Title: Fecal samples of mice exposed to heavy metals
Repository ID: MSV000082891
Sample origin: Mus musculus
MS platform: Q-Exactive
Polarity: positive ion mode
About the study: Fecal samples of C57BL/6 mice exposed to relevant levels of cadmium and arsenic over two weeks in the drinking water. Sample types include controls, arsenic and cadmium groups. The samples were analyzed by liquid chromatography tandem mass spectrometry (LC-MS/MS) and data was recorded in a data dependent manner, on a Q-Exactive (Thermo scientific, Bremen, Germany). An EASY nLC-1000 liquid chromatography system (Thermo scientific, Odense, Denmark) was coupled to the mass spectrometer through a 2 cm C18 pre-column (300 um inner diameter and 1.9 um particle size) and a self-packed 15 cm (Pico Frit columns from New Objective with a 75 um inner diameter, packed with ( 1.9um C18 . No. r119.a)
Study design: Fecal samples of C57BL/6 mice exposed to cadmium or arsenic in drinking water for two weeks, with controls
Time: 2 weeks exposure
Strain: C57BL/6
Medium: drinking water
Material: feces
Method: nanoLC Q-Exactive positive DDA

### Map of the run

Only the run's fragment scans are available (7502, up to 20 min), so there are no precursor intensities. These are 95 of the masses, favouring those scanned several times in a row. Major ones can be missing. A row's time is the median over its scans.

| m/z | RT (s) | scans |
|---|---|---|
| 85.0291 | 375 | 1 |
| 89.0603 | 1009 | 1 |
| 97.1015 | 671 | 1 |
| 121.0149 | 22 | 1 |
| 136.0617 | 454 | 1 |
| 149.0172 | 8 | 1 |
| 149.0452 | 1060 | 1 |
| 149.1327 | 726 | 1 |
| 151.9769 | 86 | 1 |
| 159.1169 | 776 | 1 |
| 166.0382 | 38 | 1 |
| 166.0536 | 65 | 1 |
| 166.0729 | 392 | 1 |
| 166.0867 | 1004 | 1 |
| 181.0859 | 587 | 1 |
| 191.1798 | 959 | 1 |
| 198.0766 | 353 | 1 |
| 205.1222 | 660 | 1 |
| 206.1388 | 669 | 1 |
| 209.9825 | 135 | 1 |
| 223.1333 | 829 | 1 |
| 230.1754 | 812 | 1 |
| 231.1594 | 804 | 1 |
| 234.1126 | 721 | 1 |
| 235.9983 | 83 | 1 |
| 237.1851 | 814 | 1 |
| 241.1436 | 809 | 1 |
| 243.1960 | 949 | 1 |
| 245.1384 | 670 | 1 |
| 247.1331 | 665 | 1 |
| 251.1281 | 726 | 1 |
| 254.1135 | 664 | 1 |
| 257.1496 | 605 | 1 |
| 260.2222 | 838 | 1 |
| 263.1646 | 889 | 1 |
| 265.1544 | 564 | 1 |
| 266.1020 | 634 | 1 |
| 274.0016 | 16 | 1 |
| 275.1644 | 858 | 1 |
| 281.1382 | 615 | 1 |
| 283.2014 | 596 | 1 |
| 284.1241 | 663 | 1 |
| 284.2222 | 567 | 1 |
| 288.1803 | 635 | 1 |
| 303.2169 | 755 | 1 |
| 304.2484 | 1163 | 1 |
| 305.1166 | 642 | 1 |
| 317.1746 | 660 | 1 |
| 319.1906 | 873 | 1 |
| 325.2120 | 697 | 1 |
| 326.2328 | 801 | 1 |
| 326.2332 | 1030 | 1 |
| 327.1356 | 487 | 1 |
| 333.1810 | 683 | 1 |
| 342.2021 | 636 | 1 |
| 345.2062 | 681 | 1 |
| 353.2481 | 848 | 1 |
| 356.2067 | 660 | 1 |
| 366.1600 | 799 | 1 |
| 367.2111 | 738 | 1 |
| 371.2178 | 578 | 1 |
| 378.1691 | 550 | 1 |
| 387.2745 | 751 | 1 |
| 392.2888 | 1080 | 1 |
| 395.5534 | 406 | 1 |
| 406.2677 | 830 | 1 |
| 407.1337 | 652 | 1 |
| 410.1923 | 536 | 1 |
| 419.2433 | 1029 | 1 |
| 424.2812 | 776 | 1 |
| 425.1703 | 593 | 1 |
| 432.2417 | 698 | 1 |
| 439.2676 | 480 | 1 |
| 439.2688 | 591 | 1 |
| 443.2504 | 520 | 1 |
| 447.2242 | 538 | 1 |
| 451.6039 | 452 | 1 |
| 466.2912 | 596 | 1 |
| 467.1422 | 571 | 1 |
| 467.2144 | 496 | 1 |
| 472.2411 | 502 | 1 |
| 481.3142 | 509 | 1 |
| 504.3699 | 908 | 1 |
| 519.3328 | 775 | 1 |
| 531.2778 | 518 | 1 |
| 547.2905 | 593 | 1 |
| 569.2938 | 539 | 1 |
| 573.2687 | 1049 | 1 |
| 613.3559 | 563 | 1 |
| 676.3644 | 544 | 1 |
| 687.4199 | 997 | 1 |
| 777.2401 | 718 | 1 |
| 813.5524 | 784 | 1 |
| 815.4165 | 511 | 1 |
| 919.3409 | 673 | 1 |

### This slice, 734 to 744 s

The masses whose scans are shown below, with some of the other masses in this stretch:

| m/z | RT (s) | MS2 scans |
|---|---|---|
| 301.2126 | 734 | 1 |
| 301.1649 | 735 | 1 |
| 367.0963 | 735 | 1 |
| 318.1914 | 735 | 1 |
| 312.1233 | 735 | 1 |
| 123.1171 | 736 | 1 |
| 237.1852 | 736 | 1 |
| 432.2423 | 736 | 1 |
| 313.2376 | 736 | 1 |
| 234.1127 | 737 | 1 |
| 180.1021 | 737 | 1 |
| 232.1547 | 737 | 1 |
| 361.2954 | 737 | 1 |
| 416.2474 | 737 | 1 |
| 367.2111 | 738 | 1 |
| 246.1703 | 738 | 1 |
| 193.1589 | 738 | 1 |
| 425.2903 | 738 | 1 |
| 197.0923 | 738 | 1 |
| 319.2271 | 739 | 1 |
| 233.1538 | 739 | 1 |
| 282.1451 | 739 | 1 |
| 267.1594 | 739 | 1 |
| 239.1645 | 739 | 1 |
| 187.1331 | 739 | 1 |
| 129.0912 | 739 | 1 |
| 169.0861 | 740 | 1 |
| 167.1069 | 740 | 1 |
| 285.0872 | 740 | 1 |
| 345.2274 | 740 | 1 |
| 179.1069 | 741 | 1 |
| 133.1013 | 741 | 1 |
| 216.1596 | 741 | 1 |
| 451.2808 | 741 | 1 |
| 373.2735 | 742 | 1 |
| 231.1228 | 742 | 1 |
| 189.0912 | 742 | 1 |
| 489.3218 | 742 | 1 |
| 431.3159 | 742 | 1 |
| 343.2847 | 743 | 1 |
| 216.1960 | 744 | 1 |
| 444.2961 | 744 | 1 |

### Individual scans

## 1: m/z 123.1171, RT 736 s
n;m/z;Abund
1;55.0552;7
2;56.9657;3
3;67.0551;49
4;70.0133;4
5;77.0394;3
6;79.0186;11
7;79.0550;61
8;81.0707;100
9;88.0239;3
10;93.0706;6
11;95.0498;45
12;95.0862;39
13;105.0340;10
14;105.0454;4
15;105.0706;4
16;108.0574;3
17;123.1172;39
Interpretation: The ion is C9H15+. (p = 1.00).
Peak formulas, by exact mass:
  55.0552 C4H7+ (loss of C5H8)
  67.0551 C5H7+ (loss of C4H8)
  79.0550 C6H7+ (loss of C3H8)
  81.0707 C6H9+ (loss of C3H6)
  93.0706 C7H9+ (loss of C2H6)
  95.0862 C7H11+ (loss of C2H4)
  123.1172 precursor

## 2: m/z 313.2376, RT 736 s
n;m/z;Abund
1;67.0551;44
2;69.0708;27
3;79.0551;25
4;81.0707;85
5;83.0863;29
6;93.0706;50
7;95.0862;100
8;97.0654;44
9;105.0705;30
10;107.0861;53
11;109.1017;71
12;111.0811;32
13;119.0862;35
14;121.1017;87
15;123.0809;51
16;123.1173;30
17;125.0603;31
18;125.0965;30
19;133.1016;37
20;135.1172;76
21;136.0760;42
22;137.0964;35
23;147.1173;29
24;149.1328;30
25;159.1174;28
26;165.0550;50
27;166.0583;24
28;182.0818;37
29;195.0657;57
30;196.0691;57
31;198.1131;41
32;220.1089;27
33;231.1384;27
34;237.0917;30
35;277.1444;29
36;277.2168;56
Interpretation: The ion is C18H33O4+. (p = 1.00).
Peak formulas, by exact mass:
  67.0551 C5H7+
  69.0708 C5H9+
  79.0551 C6H7+
  81.0707 C6H9+
  83.0863 C6H11+
  93.0706 C7H9+
  95.0862 C7H11+
  97.0654 C6H9O+
  105.0705 C8H9+
  107.0861 C8H11+
  109.1017 C8H13+
  111.0811 C7H11O+
  119.0862 C9H11+
  121.1017 C9H13+
  123.0809 C8H11O+
  123.1173 C9H15+
  125.0603 C7H9O2+
  125.0965 C8H13O+
  133.1016 C10H13+
  135.1172 C10H15+
  137.0964 C9H13O+
  147.1173 C11H15+
  149.1328 C11H17+
  159.1174 C12H15+
  277.2168 C18H29O2+ (loss of 2 H2O)

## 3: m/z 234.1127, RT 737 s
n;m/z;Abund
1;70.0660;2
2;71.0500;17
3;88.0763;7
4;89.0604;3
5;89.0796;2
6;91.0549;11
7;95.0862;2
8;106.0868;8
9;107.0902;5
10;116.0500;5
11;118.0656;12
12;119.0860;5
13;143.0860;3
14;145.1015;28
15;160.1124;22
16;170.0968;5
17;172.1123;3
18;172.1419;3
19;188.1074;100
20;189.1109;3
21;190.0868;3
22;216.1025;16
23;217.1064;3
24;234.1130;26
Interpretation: Ion C13H16NO3+, likely [M+H]+ of C13H15NO3; structure open. (p = 0.95).
Peak formulas, by exact mass:
  71.0500 C4H7O+
  88.0763 C4H10NO+
  91.0549 C7H7+
  116.0500 C8H6N+
  118.0656 C8H8N+
  119.0860 C9H11+
  145.1015 C11H13+ (loss of C2H3NO3)
  160.1124 C11H14N+ (loss of C2H2O3)
  170.0968 C12H12N+ (loss of CH2O2 + H2O)
  188.1074 C12H14NO+ (loss of CH2O2)
  216.1025 C13H14NO2+ (loss of H2O)
  234.1130 precursor

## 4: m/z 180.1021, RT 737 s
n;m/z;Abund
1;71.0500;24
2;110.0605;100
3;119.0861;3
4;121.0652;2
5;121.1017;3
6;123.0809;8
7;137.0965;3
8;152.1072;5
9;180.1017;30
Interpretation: Ion C10H14NO2+, likely [M+H]+ of C10H13NO2; structure open. (p = 0.99).
Peak formulas, by exact mass:
  71.0500 C4H7O+
  110.0605 C6H8NO+ (loss of C4H6O)
  123.0809 C8H11O+ (loss of C2H3NO)
  152.1072 C9H14NO+ (loss of CO)
  180.1017 precursor
Structure candidates for C10H13NO2 [M+H]+, most likely first:
  2-[[(2S)-oxolan-2-yl]amino]phenol, Oc1ccccc1NC1CCCO1, p=4%
  N-(4-hydroxyphenyl)butanamide, CCCC(=O)Nc1ccc(O)cc1, p=4%
  N-(2-hydroxyphenyl)butanamide, CCCC(=O)Nc1ccccc1O, p=3%
  not listed, p=89%

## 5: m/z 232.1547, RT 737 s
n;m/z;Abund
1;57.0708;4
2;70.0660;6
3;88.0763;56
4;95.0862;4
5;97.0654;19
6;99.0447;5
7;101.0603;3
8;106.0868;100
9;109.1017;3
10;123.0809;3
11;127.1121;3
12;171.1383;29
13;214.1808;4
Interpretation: The ion is C11H22NO4+. (p = 0.99).
Peak formulas, by exact mass:
  97.0654 C6H9O+
  99.0447 C5H7O2+
  171.1383 C10H19O2+ (loss of CH3NO2)

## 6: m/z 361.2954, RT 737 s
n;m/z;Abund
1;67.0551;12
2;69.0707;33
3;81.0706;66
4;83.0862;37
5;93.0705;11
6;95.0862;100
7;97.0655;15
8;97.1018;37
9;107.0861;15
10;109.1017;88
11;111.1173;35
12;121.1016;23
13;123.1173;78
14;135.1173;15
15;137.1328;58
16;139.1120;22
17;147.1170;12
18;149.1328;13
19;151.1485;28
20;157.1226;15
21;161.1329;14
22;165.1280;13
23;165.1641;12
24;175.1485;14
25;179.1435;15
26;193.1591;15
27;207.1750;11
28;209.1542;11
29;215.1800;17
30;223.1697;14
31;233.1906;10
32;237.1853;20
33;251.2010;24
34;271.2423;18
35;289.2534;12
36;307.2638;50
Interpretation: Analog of 13,14-dihydro Prostaglandin F1-alpha (CCCCCC(O)CCC1C(O)CC(O)C1CCCCCCC(=O)O); mass difference +2.0157, +H2. Formula C20H40O5, [M+H]+. The formula is firmer than the structure.
Peak formulas, by exact mass:
  67.0551 C5H7+
  69.0707 C5H9+
  81.0706 C6H9+
  83.0862 C6H11+
  93.0705 C7H9+
  95.0862 C7H11+
  97.1018 C7H13+
  107.0861 C8H11+
  109.1017 C8H13+
  111.1173 C8H15+
  121.1016 C9H13+
  123.1173 C9H15+
  135.1173 C10H15+
  137.1328 C10H17+
  147.1170 C11H15+
  149.1328 C11H17+
  151.1485 C11H19+
  161.1329 C12H17+
  165.1641 C12H21+
  175.1485 C13H19+
  271.2423 C20H31+
  289.2534 C20H33O+
  307.2638 C20H35O2+ (loss of 3 H2O)

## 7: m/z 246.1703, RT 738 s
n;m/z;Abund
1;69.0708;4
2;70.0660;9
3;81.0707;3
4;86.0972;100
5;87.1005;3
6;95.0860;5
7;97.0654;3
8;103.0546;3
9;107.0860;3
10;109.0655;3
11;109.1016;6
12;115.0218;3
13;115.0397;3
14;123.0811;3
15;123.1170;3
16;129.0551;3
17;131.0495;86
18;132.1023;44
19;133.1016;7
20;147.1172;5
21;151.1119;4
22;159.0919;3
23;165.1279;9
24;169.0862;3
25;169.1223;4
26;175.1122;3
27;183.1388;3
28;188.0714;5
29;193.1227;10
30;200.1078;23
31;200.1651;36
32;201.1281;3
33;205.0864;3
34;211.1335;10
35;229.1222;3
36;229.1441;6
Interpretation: The ion is C12H24NO4+. (p = 1.00). Likely class: Carboxylic acids and derivatives.
Peak formulas, by exact mass:
  69.0708 C5H9+
  70.0660 C4H8N+
  86.0972 C5H12N+
  95.0860 C7H11+
  109.1016 C8H13+
  131.0495 C9H7O+
  132.1023 C6H14NO2+
  133.1016 C10H13+
  147.1172 C11H15+
  165.1279 C11H17O+
  193.1227 C12H17O2+ (loss of 2 H2O + NH3)
  200.1651 C11H22NO2+ (loss of CH2O2)
  211.1335 C12H19O3+ (loss of H2O + NH3)
  229.1441 C12H21O4+ (loss of NH3)

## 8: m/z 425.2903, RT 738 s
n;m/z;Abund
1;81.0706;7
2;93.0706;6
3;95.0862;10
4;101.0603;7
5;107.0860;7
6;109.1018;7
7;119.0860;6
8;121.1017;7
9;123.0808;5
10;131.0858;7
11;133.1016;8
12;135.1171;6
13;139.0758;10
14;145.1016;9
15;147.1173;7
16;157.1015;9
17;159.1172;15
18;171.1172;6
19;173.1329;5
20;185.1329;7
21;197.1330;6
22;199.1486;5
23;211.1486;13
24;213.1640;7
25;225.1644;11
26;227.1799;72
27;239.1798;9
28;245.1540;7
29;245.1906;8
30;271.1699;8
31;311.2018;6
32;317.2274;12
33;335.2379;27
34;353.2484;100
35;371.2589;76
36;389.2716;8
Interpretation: Ion C24H41O6+, likely [M+H]+ of C24H40O6; structure open. (p = 0.96). Likely class: Steroids and steroid derivatives.
Peak formulas, by exact mass:
  81.0706 C6H9+
  93.0706 C7H9+
  95.0862 C7H11+
  101.0603 C5H9O2+
  107.0860 C8H11+
  109.1018 C8H13+
  119.0860 C9H11+
  121.1017 C9H13+
  123.0808 C8H11O+
  131.0858 C10H11+
  133.1016 C10H13+
  135.1171 C10H15+
  139.0758 C8H11O2+
  145.1016 C11H13+
  147.1173 C11H15+
  157.1015 C12H13+
  159.1172 C12H15+
  171.1172 C13H15+
  173.1329 C13H17+
  185.1329 C14H17+
  197.1330 C15H17+
  199.1486 C15H19+
  211.1486 C16H19+
  213.1640 C16H21+
  225.1644 C17H21+
  227.1799 C17H23+
  245.1906 C17H25O+
  311.2018 C21H27O2+
  335.2379 C24H31O+
  353.2484 C24H33O2+
  371.2589 C24H35O3+ (loss of 3 H2O)
  389.2716 C24H37O4+ (loss of 2 H2O)
Structure candidates for C24H40O6 [M+H]+, most likely first:
  CC(CCC(=O)O)C1CCC2C3C(O)C(O)C4CC(O)CCC4(C)C3CC(O)C12C, p=17%
  CC(CCC(=O)O)C1(O)CCC2C3C(O)CC4CC(O)CCC4(C)C3CC(O)C21C, p=12%
  CC(CCC(=O)O)C1C(O)CC2C3C(O)CC4CC(O)CCC4(C)C3CC(O)C21C, p=8%
  1beta-Hydroxycholic acid, CC(CCC(=O)O)C1CCC2C3C(O)CC4CC(O)CC(O)C4(C)C3CC(O)C12C, p=8%
  not listed, p=55%

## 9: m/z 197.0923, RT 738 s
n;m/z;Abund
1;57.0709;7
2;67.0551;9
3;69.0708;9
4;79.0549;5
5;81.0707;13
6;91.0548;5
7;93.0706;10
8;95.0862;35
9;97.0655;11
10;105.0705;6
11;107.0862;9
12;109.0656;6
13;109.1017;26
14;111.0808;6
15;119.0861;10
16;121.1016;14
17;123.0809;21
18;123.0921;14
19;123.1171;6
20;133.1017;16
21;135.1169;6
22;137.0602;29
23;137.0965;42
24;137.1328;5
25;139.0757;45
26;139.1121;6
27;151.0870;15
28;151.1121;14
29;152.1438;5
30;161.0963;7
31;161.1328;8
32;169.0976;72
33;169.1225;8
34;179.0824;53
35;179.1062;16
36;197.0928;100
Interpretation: The ion is C9H13N2O3+. (p = 0.96).
Peak formulas, by exact mass:
  57.0709 C4H9+
  67.0551 C5H7+
  69.0708 C5H9+
  79.0549 C6H7+
  81.0707 C6H9+
  91.0548 C7H7+
  93.0706 C7H9+
  95.0862 C7H11+
  97.0655 C6H9O+
  105.0705 C8H9+ (loss of CH4N2O3)
  107.0862 C8H11+ (loss of CH2N2O3)
  109.0656 C7H9O+ (loss of C2H4N2O2)
  109.1017 C8H13+ (loss of CN2O3)
  111.0808 C7H11O+ (loss of C2H2N2O2)
  123.0809 C8H11O+ (loss of CH2N2O2)
  123.0921 C7H11N2+ (loss of C2H2O3)
  137.0602 C8H9O2+ (loss of CH4N2O)
  139.0757 C8H11O2+ (loss of CH2N2O)
  151.0870 C8H11N2O+ (loss of CH2O2)
  169.0976 C8H13N2O2+ (loss of CO)
  179.0824 C9H11N2O2+ (loss of H2O)
  197.0928 precursor

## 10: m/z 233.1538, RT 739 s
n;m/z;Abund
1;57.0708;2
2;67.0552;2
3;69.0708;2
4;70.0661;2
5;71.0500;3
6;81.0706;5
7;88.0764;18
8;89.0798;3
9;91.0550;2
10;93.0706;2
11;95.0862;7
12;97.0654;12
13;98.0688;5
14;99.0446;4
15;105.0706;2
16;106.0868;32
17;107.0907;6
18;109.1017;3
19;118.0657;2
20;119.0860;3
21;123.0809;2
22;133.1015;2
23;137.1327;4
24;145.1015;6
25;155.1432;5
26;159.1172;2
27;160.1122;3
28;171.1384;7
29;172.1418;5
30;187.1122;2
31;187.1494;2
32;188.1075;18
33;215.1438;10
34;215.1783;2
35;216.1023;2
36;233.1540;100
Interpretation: The ion is C15H21O2+.

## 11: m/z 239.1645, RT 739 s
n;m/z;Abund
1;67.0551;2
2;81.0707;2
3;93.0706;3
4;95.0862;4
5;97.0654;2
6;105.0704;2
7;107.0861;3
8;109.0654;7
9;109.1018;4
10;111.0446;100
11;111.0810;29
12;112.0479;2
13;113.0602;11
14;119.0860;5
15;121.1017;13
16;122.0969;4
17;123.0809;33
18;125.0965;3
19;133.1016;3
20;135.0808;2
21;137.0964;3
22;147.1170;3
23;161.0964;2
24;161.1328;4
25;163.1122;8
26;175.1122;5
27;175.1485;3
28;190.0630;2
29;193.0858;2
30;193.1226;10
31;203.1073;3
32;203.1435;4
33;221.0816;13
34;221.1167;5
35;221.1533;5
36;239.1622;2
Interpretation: The ion is C14H23O3+. (p = 1.00).
Peak formulas, by exact mass:
  109.0654 C7H9O+
  109.1018 C8H13+
  111.0446 C6H7O2+
  111.0810 C7H11O+
  113.0602 C6H9O2+
  119.0860 C9H11+
  121.1017 C9H13+
  123.0809 C8H11O+
  161.1328 C12H17+ (loss of C2H6O3)
  163.1122 C11H15O+ (loss of C3H8O2)
  175.1122 C12H15O+
  193.1226 C12H17O2+ (loss of C2H6O)
  203.1435 C14H19O+ (loss of 2 H2O)

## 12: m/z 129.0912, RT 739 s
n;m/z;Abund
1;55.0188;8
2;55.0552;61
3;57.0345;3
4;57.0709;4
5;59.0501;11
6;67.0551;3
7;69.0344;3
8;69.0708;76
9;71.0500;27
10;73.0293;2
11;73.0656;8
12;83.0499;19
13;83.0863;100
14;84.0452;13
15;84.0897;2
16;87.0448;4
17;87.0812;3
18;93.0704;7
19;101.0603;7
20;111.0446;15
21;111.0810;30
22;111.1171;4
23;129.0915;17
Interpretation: Ion C7H13O2+, likely [M+H]+ of C7H12O2; structure open. (p = 0.90).
Peak formulas, by exact mass:
  55.0188 C3H3O+ (loss of C4H10O)
  55.0552 C4H7+ (loss of C3H6O2)
  59.0501 C3H7O+ (loss of C4H6O)
  69.0708 C5H9+ (loss of C2H4O2)
  71.0500 C4H7O+ (loss of C3H6O)
  73.0656 C4H9O+ (loss of C3H4O)
  83.0499 C5H7O+ (loss of C2H6O)
  83.0863 C6H11+ (loss of CH2O2)
  93.0704 C7H9+ (loss of 2 H2O)
  101.0603 C5H9O2+ (loss of C2H4)
  111.0810 C7H11O+ (loss of H2O)
  129.0915 precursor

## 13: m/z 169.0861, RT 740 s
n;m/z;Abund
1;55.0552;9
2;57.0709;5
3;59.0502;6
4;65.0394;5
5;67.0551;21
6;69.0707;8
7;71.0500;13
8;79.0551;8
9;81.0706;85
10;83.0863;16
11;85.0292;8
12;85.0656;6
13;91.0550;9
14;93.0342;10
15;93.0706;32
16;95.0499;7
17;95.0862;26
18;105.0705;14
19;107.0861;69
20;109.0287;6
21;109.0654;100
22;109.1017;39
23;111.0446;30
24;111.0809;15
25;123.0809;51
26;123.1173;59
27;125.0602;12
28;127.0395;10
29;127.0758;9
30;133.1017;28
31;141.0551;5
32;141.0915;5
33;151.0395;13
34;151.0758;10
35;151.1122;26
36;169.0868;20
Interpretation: The ion is C9H13O3+. (p = 0.99).
Peak formulas, by exact mass:
  55.0552 C4H7+
  57.0709 C4H9+
  59.0502 C3H7O+
  65.0394 C5H5+
  67.0551 C5H7+
  69.0707 C5H9+
  71.0500 C4H7O+ (loss of C5H6O2)
  79.0551 C6H7+ (loss of C3H6O3)
  81.0706 C6H9+ (loss of C3H4O3)
  83.0863 C6H11+ (loss of C3H2O3)
  85.0292 C4H5O2+ (loss of C5H8O)
  85.0656 C5H9O+ (loss of C4H4O2)
  91.0550 C7H7+ (loss of C2H6O3)
  93.0342 C6H5O+ (loss of C3H8O2)
  93.0706 C7H9+ (loss of C2H4O3)
  95.0499 C6H7O+ (loss of C3H6O2)
  95.0862 C7H11+ (loss of C2H2O3)
  105.0705 C8H9+ (loss of CH2O2 + H2O)
  107.0861 C8H11+ (loss of CH2O3)
  109.0287 C6H5O2+ (loss of C3H8O)
  109.0654 C7H9O+ (loss of C2H4O2)
  111.0446 C6H7O2+ (loss of C3H6O)
  111.0809 C7H11O+ (loss of C2H2O2)
  123.0809 C8H11O+ (loss of CH2O2)
  125.0602 C7H9O2+ (loss of C2H4O)
  127.0395 C6H7O3+ (loss of C3H6)
  127.0758 C7H11O2+ (loss of C2H2O)
  141.0551 C7H9O3+ (loss of C2H4)
  141.0915 C8H13O2+ (loss of CO)
  151.0758 C9H11O2+ (loss of H2O)
  169.0868 precursor

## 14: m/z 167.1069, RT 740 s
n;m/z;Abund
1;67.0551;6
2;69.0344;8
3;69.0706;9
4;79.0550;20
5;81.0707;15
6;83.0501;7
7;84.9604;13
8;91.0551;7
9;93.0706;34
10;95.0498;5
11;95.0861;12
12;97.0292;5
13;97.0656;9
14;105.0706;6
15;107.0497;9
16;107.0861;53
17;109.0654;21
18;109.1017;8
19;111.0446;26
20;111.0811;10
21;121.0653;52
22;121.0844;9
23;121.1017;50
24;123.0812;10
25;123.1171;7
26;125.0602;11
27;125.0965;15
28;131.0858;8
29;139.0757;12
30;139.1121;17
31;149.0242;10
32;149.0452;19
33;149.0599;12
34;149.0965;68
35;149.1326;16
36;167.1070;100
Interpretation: Ion C10H15O2+, likely [M+H]+ of C10H14O2; structure open. (p = 0.79).
Peak formulas, by exact mass:
  67.0551 C5H7+
  69.0344 C4H5O+ (loss of C6H10O)
  69.0706 C5H9+ (loss of C5H6O2)
  79.0550 C6H7+ (loss of C4H8O2)
  81.0707 C6H9+ (loss of C4H6O2)
  83.0501 C5H7O+ (loss of C5H8O)
  91.0551 C7H7+ (loss of C3H8O2)
  93.0706 C7H9+ (loss of C3H6O2)
  95.0498 C6H7O+ (loss of C4H8O)
  95.0861 C7H11+ (loss of C3H4O2)
  97.0292 C5H5O2+ (loss of C5H10)
  97.0656 C6H9O+ (loss of C4H6O)
  105.0706 C8H9+ (loss of C2H6O2)
  107.0497 C7H7O+ (loss of C3H8O)
  107.0861 C8H11+ (loss of C2H4O2)
  109.0654 C7H9O+ (loss of C3H6O)
  109.1017 C8H13+ (loss of C2H2O2)
  111.0446 C6H7O2+ (loss of C4H8)
  111.0811 C7H11O+ (loss of C3H4O)
  121.0653 C8H9O+ (loss of C2H6O)
  121.1017 C9H13+ (loss of CH2O2)
  123.0812 C8H11O+ (loss of C2H4O)
  123.1171 C9H15+ (loss of CO2)
  125.0602 C7H9O2+ (loss of C3H6)
  125.0965 C8H13O+ (loss of C2H2O)
  131.0858 C10H11+ (loss of 2 H2O)
  139.0757 C8H11O2+ (loss of C2H4)
  139.1121 C9H15O+ (loss of CO)
  149.0965 C10H13O+ (loss of H2O)
  167.1070 precursor

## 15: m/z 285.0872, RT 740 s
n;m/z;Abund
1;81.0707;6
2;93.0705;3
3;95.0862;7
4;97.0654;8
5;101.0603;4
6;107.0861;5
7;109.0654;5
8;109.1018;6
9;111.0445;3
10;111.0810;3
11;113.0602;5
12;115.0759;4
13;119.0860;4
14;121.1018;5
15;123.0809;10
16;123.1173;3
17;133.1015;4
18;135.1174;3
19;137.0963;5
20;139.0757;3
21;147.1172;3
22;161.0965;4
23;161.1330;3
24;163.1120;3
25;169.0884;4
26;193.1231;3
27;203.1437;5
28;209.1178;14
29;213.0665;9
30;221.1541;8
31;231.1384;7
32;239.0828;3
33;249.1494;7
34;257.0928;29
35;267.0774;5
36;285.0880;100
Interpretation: Tentative composition C15H13N2O4+.

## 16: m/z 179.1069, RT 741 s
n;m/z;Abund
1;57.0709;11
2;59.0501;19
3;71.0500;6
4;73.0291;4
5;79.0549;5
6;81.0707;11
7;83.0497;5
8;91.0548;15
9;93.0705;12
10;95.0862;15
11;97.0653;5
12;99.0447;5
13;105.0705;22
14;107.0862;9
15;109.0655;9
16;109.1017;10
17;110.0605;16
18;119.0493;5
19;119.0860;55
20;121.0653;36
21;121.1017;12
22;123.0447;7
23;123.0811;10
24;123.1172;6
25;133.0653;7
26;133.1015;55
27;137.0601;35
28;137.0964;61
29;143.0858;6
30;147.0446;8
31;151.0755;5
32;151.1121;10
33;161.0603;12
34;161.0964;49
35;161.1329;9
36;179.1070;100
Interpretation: The ion is C11H15O2+. (p = 1.00).
Peak formulas, by exact mass:
  57.0709 C4H9+
  59.0501 C3H7O+
  71.0500 C4H7O+
  73.0291 C3H5O2+
  79.0549 C6H7+
  81.0707 C6H9+ (loss of C5H6O2)
  83.0497 C5H7O+ (loss of C6H8O)
  91.0548 C7H7+ (loss of C4H8O2)
  93.0705 C7H9+ (loss of C4H6O2)
  95.0862 C7H11+ (loss of C4H4O2)
  97.0653 C6H9O+ (loss of C5H6O)
  99.0447 C5H7O2+ (loss of C6H8)
  105.0705 C8H9+ (loss of C3H6O2)
  107.0862 C8H11+ (loss of C3H4O2)
  109.0655 C7H9O+ (loss of C4H6O)
  109.1017 C8H13+ (loss of C3H2O2)
  119.0493 C8H7O+ (loss of C3H8O)
  119.0860 C9H11+ (loss of C2H4O2)
  121.0653 C8H9O+ (loss of C3H6O)
  121.1017 C9H13+ (loss of C2H2O2)
  123.0447 C7H7O2+ (loss of C4H8)
  123.0811 C8H11O+ (loss of C3H4O)
  123.1172 C9H15+ (loss of C2O2)
  133.0653 C9H9O+ (loss of C2H6O)
  133.1015 C10H13+ (loss of CH2O2)
  137.0601 C8H9O2+ (loss of C3H6)
  137.0964 C9H13O+ (loss of C2H2O)
  143.0858 C11H11+ (loss of 2 H2O)
  151.0755 C9H11O2+ (loss of C2H4)
  151.1121 C10H15O+ (loss of CO)
  161.0964 C11H13O+ (loss of H2O)
  179.1070 precursor

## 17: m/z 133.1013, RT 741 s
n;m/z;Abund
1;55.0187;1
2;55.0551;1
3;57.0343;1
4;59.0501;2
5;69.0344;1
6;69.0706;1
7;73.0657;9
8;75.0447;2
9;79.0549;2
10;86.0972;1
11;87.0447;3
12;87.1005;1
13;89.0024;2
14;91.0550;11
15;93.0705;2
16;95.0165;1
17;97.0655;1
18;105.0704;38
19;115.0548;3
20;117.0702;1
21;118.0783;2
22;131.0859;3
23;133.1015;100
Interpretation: The ion is C10H13+. (p = 1.00).
Peak formulas, by exact mass:
  79.0549 C6H7+ (loss of C4H6)
  91.0550 C7H7+ (loss of C3H6)
  93.0705 C7H9+ (loss of C3H4)
  105.0704 C8H9+ (loss of C2H4)
  133.1015 precursor

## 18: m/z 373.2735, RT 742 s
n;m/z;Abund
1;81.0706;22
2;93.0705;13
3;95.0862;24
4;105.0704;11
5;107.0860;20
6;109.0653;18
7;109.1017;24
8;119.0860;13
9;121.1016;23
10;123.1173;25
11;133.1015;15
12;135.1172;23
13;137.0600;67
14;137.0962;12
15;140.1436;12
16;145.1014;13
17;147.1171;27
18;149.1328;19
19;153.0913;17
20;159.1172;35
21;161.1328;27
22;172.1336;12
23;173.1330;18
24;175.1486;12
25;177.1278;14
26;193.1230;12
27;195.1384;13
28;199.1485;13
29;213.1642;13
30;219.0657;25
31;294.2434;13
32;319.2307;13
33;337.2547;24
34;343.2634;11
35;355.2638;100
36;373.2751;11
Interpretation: The ion is C24H37O3+. (p = 0.99). Likely class: Steroids and steroid derivatives.
Peak formulas, by exact mass:
  81.0706 C6H9+
  93.0705 C7H9+
  95.0862 C7H11+
  105.0704 C8H9+
  107.0860 C8H11+
  109.0653 C7H9O+
  109.1017 C8H13+
  119.0860 C9H11+
  121.1016 C9H13+
  123.1173 C9H15+
  133.1015 C10H13+
  135.1172 C10H15+
  137.0600 C8H9O2+
  137.0962 C9H13O+
  145.1014 C11H13+
  147.1171 C11H15+
  149.1328 C11H17+
  153.0913 C9H13O2+
  159.1172 C12H15+
  161.1328 C12H17+
  173.1330 C13H17+
  175.1486 C13H19+
  177.1278 C12H17O+
  193.1230 C12H17O2+
  195.1384 C12H19O2+
  199.1485 C15H19+
  213.1642 C16H21+
  337.2547 C24H33O+ (loss of 2 H2O)
  343.2634 C23H35O2+ (loss of CH2O)
  355.2638 C24H35O2+ (loss of H2O)
  373.2751 precursor

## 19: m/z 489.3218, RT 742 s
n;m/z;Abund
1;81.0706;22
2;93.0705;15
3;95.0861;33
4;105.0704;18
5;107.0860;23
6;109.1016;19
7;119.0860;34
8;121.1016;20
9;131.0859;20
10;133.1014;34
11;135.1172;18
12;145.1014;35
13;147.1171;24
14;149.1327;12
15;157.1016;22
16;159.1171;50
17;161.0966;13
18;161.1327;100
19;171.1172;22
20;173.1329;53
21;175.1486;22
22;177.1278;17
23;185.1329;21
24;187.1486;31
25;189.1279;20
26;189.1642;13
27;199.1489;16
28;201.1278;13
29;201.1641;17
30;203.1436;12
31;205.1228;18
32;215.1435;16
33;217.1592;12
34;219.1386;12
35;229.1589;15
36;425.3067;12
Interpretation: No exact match. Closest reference: 11-Anhydro-16-oxoalisol A, CC(CC(O)C(O)C(C)(C)O)C1=C2C=CC3C4(C)CCC(=O)C(C)(C)C4CCC3(C)C2(C)CC1=O ([M+H]+ 487.3418), shifted by +1.9793 (+O -CH2). So [M+H]+ of C29H44O6. Treat the relationship as a lead only.
Peak formulas, by exact mass:
  81.0706 C6H9+
  93.0705 C7H9+
  95.0861 C7H11+
  105.0704 C8H9+
  107.0860 C8H11+
  109.1016 C8H13+
  119.0860 C9H11+
  121.1016 C9H13+
  131.0859 C10H11+
  133.1014 C10H13+
  135.1172 C10H15+
  145.1014 C11H13+
  147.1171 C11H15+
  157.1016 C12H13+
  159.1171 C12H15+
  161.0966 C11H13O+
  161.1327 C12H17+
  171.1172 C13H15+
  173.1329 C13H17+
  185.1329 C14H17+
  187.1486 C14H19+
  189.1279 C13H17O+
  199.1489 C15H19+
  201.1278 C14H17O+
  203.1436 C14H19O+
  205.1228 C13H17O2+
  215.1435 C15H19O+
  229.1589 C16H21O+

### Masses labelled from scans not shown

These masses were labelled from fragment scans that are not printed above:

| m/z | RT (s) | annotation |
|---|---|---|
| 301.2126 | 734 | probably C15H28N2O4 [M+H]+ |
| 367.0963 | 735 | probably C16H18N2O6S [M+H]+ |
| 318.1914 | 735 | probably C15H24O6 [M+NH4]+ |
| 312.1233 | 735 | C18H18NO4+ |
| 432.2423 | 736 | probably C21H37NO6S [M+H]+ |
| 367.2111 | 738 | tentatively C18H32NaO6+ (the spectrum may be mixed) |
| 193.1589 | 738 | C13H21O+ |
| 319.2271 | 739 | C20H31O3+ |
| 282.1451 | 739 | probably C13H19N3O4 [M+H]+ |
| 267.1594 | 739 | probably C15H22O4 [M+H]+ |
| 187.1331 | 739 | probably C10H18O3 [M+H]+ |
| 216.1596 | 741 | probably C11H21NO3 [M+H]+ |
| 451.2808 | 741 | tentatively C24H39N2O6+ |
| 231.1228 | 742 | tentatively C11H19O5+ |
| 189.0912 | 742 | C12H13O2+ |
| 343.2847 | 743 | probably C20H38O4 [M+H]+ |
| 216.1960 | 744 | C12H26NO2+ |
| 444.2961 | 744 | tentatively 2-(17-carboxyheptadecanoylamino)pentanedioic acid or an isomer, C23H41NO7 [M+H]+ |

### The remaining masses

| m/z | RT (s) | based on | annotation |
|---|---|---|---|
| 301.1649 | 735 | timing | probably [M+H]+ of the molecule that gives 318.1914 (C15H24O6) |
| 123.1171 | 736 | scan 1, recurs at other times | C9H15+ (perhaps background, or a peak's tail) |
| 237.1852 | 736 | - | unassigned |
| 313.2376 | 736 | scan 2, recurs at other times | C18H33O4+ (perhaps background, or a peak's tail) |
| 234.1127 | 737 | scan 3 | probably C13H15NO3 [M+H]+ |
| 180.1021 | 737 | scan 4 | probably C10H13NO2 [M+H]+ |
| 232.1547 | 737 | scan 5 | C11H22NO4+ |
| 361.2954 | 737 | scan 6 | probably C20H40O5 [M+H]+ |
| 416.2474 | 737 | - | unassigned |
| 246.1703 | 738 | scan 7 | C12H24NO4+ |
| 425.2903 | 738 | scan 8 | probably C24H40O6 [M+H]+ |
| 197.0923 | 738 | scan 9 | C9H13N2O3+ |
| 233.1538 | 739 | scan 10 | probably C15H21O2+ |
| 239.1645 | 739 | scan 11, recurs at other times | C14H23O3+ (perhaps background, or a peak's tail) |
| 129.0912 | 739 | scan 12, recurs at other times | probably C7H12O2 [M+H]+ (perhaps background, or a peak's tail) |
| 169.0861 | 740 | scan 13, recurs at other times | C9H13O3+ (perhaps background, or a peak's tail) |
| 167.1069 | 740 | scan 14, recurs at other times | probably C10H14O2 [M+H]+ (perhaps background, or a peak's tail) |
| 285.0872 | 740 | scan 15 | tentatively C15H13N2O4+ |
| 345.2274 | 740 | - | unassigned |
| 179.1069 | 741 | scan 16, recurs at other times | C11H15O2+ (perhaps background, or a peak's tail) |
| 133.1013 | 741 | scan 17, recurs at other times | C10H13+ (perhaps background, or a peak's tail) |
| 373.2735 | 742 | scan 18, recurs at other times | C24H37O3+ (perhaps background, or a peak's tail) |
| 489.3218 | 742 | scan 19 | probably C29H44O6 [M+H]+ |
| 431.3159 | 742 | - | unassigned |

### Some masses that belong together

- At 735 s, 2 masses probably come from one molecule, C15H24O6: 318.1914 [M+NH4]+ and 301.1649 [M+H]+.